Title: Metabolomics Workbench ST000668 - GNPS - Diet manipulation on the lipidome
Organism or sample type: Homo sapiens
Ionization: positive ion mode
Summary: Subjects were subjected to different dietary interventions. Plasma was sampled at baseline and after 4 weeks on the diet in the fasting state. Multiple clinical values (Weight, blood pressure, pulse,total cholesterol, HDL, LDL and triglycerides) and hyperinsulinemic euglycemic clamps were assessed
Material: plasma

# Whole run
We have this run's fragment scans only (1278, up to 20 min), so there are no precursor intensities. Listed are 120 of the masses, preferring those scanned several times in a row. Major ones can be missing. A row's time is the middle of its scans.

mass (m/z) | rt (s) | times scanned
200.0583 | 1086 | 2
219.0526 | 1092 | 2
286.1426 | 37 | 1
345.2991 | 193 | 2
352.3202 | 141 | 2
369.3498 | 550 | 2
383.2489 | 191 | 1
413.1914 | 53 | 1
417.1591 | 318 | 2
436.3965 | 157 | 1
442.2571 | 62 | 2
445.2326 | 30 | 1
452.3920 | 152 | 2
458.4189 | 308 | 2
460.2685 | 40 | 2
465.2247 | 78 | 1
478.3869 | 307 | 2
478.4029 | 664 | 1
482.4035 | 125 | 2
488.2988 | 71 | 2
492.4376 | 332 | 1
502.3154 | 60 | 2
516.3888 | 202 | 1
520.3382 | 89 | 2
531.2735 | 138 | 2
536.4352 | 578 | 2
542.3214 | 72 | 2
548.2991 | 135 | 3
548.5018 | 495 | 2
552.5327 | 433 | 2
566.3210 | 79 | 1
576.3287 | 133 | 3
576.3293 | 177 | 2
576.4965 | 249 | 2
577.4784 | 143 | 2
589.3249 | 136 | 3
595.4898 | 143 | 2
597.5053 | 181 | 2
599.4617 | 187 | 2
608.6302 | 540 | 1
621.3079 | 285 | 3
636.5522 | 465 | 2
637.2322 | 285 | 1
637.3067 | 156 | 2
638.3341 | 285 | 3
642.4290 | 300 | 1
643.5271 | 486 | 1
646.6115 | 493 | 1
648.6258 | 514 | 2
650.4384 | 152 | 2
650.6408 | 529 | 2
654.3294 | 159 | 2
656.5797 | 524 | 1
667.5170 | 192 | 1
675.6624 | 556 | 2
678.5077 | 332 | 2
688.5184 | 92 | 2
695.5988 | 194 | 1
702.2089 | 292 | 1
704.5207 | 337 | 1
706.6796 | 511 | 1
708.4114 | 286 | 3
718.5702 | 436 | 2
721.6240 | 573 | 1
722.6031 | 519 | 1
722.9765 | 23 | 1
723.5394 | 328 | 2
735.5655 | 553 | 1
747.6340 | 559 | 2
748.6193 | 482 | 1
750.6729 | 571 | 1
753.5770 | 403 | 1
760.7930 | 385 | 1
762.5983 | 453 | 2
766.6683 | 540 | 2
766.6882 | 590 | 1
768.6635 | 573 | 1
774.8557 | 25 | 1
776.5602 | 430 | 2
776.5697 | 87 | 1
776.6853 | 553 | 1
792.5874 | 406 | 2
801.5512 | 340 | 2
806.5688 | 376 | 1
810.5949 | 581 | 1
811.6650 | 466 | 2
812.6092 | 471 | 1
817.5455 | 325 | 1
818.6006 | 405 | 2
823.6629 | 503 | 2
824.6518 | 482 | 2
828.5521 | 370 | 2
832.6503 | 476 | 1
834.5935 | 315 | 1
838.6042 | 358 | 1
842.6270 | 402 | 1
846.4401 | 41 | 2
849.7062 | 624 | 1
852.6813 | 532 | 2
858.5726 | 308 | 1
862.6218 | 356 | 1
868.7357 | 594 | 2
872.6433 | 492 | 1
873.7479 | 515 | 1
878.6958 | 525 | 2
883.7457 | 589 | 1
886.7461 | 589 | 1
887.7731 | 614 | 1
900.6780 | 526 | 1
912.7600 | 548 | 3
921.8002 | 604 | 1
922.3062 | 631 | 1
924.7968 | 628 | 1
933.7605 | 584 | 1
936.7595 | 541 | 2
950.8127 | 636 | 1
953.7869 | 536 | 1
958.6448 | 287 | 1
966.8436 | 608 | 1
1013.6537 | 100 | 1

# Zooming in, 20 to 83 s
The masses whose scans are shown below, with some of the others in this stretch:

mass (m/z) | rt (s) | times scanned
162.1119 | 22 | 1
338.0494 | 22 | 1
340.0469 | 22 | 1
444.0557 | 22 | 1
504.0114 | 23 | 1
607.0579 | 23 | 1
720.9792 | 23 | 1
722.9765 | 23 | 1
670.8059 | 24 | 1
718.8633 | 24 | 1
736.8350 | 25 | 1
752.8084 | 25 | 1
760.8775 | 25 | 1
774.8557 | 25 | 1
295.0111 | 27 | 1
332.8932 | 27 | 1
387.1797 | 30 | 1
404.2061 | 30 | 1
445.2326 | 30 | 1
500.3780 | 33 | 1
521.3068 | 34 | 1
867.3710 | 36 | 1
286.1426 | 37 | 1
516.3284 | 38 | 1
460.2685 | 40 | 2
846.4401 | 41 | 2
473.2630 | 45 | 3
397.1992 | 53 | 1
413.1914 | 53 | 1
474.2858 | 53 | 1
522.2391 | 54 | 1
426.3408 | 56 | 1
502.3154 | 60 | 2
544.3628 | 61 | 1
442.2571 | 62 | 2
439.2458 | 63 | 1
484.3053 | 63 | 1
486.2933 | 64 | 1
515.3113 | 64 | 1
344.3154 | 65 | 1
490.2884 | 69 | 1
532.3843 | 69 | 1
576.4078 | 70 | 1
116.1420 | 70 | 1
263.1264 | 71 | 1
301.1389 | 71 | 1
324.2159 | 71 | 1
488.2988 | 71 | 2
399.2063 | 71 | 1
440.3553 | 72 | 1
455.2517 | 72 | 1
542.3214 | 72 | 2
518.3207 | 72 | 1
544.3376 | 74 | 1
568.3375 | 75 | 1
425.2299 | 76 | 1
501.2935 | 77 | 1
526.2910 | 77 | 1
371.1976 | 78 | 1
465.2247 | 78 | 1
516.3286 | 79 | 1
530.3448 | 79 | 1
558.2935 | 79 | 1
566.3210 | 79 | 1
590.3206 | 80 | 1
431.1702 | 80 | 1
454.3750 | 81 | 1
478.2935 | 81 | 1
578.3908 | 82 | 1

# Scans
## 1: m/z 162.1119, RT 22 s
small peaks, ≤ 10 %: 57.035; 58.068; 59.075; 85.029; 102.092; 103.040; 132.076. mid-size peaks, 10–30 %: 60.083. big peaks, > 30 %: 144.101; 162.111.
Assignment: Composition C7H16NO3+; not identified further.
Peak formulas, by exact mass:
162.111: precursor
144.101: C7H14NO2+ (H2O lost)
103.040: C4H7O3+ (C3H9N lost)
102.092: C5H12NO+ (C2H4O2 lost)
85.029: C4H5O2+

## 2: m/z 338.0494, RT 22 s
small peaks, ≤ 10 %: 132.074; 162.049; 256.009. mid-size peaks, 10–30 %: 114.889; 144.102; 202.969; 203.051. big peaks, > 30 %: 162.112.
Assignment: Tentative formulas, best first: C15H16NO4S2+ 0.21.

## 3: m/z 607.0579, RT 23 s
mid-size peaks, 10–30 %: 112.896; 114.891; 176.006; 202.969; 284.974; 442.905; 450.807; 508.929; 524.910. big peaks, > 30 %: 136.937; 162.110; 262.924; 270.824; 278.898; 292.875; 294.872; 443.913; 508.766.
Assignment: Reads as inorganic or metal-containing ion. This scan alone may not settle the call.

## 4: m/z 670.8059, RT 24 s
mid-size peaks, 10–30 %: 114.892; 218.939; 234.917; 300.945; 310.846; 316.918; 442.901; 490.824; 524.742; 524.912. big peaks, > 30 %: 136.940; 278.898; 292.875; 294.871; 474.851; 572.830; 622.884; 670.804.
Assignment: Reads as inorganic or metal-containing ion.

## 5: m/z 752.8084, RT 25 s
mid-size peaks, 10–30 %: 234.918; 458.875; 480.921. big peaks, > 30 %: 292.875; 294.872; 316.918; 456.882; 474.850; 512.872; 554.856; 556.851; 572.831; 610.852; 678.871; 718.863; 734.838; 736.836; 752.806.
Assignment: Unassigned.

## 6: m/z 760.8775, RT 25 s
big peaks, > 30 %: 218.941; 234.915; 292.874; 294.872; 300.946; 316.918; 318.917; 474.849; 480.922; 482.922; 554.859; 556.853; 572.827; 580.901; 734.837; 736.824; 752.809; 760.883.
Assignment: Unassigned.

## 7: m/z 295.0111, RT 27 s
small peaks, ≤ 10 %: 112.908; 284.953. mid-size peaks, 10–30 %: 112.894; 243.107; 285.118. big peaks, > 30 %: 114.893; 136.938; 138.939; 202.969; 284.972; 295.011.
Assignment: Reads as inorganic or metal-containing ion.

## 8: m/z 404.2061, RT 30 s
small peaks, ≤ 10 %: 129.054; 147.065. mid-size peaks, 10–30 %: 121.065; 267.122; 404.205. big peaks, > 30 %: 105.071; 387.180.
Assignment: C22H30NO6+; most likely C22H26O6 as [M+NH4]+. No structure assigned.
Candidates for C22H26O6 [M+NH4]+, with the chance of each:
Cc1ccc(C2OC3COC(c4ccc(C)cc4)OC3C(C(O)CO)O2)cc1 (47%)
Cc1cccc(C2OC3COC(c4cccc(C)c4)OC3C(C(O)CO)O2)c1 (6%)
Cc1ccccc1C1OC2COC(c3ccccc3C)OC2C(C(O)CO)O1 (5%)
Cc1ccc(C2OCC(C3OC(c4ccc(C)cc4)OC3C(O)CO)O2)cc1 (4%)
none of these (38%)
Peak formulas, by exact mass:
404.205: precursor
387.180: C22H27O6+ (NH3 lost)
267.122: C14H19O5+
147.065: C6H11O4+
129.054: C6H9O3+
121.065: C8H9O+

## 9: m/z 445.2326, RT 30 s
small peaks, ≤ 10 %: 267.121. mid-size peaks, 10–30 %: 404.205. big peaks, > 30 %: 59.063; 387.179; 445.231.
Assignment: Composition C24H33N2O6+; not identified further. Another ion of the same compound would help confirm this.
Peak formulas, by exact mass:
445.231: precursor
404.205: C22H30NO6+ (C2H3N lost)
387.179: C22H27O6+ (C2H6N2 lost)
267.121: C14H19O5+

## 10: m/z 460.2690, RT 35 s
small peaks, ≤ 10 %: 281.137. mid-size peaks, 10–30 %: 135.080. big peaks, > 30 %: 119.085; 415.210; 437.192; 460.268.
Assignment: Tentative composition C26H38NO6+.
Peak formulas, by exact mass:
460.268: precursor
415.210: C24H31O6+ (C2H7N lost)
281.137: C15H21O5+
135.080: C9H11O+
119.085: C9H11+

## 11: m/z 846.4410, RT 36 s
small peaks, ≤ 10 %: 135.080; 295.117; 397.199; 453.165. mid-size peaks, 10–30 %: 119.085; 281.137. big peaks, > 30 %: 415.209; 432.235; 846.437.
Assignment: Tentative composition C48H64NO12+. Another ion of the same compound would help confirm this.
Peak formulas, by exact mass:
846.437: precursor
432.235: C24H34NO6+
415.209: C24H31O6+
281.137: C15H21O5+
135.080: C9H11O+
119.085: C9H11+

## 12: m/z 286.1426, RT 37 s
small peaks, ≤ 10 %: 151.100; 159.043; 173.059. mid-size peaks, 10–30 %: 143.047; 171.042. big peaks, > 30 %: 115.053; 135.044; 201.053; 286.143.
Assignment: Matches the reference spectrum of Piperine. Formula C17H19NO3, ion [M+H]+, structure O=C(C=CC=Cc1ccc2c(c1)OCO2)N1CCCCC1. Class: Alkaloids and derivatives.
Peak formulas, by exact mass:
286.143: precursor
201.053: C12H9O3+ (*C(=O)C=CC=Cc1ccc2c(c1)OCO2)
173.059: C11H9O2+ (*C=CC=Cc1ccc2c(c1)OCO2)
159.043: C10H7O2+
135.044: C8H7O2+
115.053: C9H7+

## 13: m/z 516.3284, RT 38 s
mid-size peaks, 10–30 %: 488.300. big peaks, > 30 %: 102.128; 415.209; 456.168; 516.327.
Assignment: Mass differences fit C2H4 to 488.300. Fragments with one fitting formula: 102.128 C6H16N+.

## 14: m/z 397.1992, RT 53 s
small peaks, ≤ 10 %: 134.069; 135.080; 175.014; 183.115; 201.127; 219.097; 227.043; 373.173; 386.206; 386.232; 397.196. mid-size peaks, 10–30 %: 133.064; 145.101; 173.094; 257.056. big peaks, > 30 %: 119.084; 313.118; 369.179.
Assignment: Composition C24H29O5+; not identified further. This scan alone may not settle the call. Much of the strong signal is not assigned to this ion.

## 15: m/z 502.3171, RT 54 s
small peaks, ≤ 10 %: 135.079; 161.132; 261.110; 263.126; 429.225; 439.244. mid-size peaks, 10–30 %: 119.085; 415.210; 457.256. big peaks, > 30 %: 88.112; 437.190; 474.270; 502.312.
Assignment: Fragments with one fitting formula: 161.132 C12H17+, 119.085 C9H11+, 88.112 C5H14N+.

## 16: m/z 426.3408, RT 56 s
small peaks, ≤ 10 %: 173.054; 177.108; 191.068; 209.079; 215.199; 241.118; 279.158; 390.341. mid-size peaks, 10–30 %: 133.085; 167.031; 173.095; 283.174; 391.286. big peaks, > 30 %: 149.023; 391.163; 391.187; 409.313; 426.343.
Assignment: Mass differences fit NH3 to 409.313. Fragments with one fitting formula: 173.054 C6H9N2O4+.

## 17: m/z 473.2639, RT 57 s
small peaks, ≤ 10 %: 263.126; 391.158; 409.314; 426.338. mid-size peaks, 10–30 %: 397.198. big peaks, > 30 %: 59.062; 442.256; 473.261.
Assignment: Tentative composition C22H43NaO7P+. Another ion of the same compound would help confirm this. Much of the strong signal is not assigned to this ion.

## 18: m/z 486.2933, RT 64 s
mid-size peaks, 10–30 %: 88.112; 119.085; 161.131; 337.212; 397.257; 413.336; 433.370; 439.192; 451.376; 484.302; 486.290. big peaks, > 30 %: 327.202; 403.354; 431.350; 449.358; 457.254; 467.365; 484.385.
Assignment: Fragments with one fitting formula: 119.085 C9H11+, 88.112 C5H14N+.

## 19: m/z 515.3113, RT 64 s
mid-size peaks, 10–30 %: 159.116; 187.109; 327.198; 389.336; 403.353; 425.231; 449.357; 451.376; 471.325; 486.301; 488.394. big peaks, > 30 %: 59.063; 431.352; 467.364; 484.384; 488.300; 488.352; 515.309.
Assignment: Mass differences fit HCN to 488.300. Fragments with one fitting formula: 159.116 C12H15+.

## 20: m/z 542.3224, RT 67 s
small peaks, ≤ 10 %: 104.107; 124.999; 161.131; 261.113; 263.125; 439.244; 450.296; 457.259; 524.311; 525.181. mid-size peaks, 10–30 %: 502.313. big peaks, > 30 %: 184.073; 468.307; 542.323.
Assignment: lysophosphatidylcholine; LPC 20:5; C28H48NO7P; [M+H]+.
Peak formulas, by exact mass:
542.323: precursor
524.311: C28H47NO6P+ (H2O lost)
450.296: C22H45NO6P+ (C6H4O lost)
184.073: C5H15NO4P+

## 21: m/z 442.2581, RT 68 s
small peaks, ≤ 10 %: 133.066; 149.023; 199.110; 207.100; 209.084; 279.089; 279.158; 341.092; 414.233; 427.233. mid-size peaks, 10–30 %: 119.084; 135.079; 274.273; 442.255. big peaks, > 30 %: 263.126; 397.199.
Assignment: Tentative composition C26H36NO5+.
Peak formulas, by exact mass:
442.255: precursor
397.199: C24H29O5+ (C2H7N lost)
279.158: C16H23O4+
263.126: C15H19O4+
207.100: C12H15O3+
199.110: C14H15O+
149.023: C8H5O3+
119.084: C9H11+

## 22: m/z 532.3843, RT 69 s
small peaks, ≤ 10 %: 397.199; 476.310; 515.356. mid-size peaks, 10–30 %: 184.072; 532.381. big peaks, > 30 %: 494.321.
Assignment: Tentative composition C28H54NO8+. Much of the strong signal is not assigned to this ion.

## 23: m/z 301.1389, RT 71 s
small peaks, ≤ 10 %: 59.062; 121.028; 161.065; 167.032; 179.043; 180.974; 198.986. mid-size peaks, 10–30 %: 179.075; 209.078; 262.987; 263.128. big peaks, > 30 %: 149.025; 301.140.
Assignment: Tentative composition C16H22NaO4+. This scan alone may not settle the call.

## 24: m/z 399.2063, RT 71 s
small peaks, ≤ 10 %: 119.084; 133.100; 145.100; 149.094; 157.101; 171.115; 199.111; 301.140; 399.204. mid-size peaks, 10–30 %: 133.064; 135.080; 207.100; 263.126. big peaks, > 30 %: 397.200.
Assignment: Fragments with one fitting formula: 157.101 C12H13+, 119.084 C9H11+.

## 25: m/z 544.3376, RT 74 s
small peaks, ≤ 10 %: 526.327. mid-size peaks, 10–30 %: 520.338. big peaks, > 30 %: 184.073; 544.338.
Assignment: [M+H]+ of LPC 20:4, C28H50NO7P (rule-based lipid annotation).
Peak formulas, by exact mass:
544.338: precursor
526.327: C28H49NO6P+ (H2O lost)
184.073: C5H15NO4P+

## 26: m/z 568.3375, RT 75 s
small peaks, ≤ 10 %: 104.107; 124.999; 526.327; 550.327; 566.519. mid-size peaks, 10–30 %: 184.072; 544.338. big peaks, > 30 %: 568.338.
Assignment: lysophosphatidylcholine; LPC 22:6; C30H50NO7P; [M+H]+.
Peak formulas, by exact mass:
568.338: precursor
550.327: C30H49NO6P+ (H2O lost)
526.327: C28H49NO6P+ (C2H2O lost)
184.072: C5H15NO4P+
104.107: C5H14NO+

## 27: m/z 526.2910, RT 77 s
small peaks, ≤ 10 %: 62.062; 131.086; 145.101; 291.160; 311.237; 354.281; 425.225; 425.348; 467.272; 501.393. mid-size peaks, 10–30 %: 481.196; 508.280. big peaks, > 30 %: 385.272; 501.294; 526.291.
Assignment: Level 3: LPE 22:6 | C27H44NO7P | [M+H]+.
Peak formulas, by exact mass:
526.291: precursor
508.280: C27H43NO6P+ (H2O lost)
425.225: C26H34O3P+
385.272: C25H37O3+

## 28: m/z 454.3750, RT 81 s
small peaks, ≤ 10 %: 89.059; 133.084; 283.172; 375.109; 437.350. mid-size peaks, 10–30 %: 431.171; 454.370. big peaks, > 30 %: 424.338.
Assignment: No annotation.

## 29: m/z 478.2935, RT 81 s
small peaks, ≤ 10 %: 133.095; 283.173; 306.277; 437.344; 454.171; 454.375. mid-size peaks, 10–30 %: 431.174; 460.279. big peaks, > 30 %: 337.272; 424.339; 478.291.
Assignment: LPE 18:2, C23H44NO7P, [M+H]+; lysophosphatidylethanolamine by its class-specific fragments.
Peak formulas, by exact mass:
478.291: precursor
460.279: C23H43NO6P+ (H2O lost)
337.272: C21H37O3+
306.277: C20H36NO+

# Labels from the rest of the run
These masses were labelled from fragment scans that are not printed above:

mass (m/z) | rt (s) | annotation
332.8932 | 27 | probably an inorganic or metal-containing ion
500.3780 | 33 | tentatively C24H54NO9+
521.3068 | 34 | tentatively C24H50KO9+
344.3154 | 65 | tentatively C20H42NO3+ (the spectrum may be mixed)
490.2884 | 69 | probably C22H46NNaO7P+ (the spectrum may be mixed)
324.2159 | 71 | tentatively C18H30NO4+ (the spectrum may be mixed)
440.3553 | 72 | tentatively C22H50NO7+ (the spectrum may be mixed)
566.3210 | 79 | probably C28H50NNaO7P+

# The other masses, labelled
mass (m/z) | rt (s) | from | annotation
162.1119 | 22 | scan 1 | C7H16NO3+
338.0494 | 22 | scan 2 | unassigned
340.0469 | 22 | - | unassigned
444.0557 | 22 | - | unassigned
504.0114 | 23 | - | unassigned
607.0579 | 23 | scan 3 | probably an inorganic or metal-containing ion
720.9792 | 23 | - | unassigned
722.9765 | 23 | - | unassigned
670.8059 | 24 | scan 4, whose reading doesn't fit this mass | unassigned
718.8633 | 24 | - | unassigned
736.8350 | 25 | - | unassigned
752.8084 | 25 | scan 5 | unassigned
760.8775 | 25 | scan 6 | unassigned
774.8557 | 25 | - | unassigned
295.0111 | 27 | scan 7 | probably an inorganic or metal-containing ion
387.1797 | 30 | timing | probably [M+H]+ of the molecule that gives 404.2061 (C22H26O6)
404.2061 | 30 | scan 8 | probably C22H26O6 [M+NH4]+
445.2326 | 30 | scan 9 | probably C24H33N2O6+
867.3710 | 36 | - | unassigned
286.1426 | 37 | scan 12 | putatively Piperine, C17H19NO3 [M+H]+
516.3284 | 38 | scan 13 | unassigned
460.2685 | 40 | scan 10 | tentatively C26H38NO6+
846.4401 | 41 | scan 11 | tentatively C48H64NO12+
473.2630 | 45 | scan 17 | tentatively C22H43NaO7P+ (the spectrum may be mixed)
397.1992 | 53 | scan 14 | probably C24H29O5+ (the spectrum may be mixed)
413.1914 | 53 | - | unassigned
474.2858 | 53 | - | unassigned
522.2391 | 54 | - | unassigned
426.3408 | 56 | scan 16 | unassigned
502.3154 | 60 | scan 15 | unassigned
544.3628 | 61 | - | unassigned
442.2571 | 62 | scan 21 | tentatively C26H36NO5+
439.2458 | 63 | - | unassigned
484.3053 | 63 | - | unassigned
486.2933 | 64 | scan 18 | unassigned
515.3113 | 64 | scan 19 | unassigned
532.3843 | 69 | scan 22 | tentatively C28H54NO8+ (the spectrum may be mixed)
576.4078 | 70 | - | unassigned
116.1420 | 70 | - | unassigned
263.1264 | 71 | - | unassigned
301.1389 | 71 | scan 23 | tentatively C16H22NaO4+
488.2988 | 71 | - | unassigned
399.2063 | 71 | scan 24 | unassigned
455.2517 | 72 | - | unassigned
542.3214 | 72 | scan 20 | LPC 20:5, C28H48NO7P [M+H]+
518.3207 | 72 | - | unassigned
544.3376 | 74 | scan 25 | LPC 20:4, C28H50NO7P [M+H]+
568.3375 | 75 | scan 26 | LPC 22:6, C30H50NO7P [M+H]+
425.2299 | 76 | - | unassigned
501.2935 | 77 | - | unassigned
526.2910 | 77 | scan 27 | LPE 22:6, C27H44NO7P [M+H]+
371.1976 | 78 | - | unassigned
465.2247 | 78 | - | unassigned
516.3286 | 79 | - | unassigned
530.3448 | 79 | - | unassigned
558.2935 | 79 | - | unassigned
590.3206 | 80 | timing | probably [M+Na]+ of the molecule that gives 568.3375 (LPC 22:6)
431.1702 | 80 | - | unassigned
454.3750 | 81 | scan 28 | unassigned
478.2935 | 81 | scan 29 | LPE 18:2, C23H44NO7P [M+H]+
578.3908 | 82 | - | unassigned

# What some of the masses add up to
- At 30 s, 2 masses probably come from one molecule, C22H26O6: 404.2061 [M+NH4]+ and 387.1797 [M+H]+.
- At 75 s, 2 masses probably come from one molecule, LPC 22:6 (C30H50NO7P): 568.3375 [M+H]+ and 590.3206 [M+Na]+.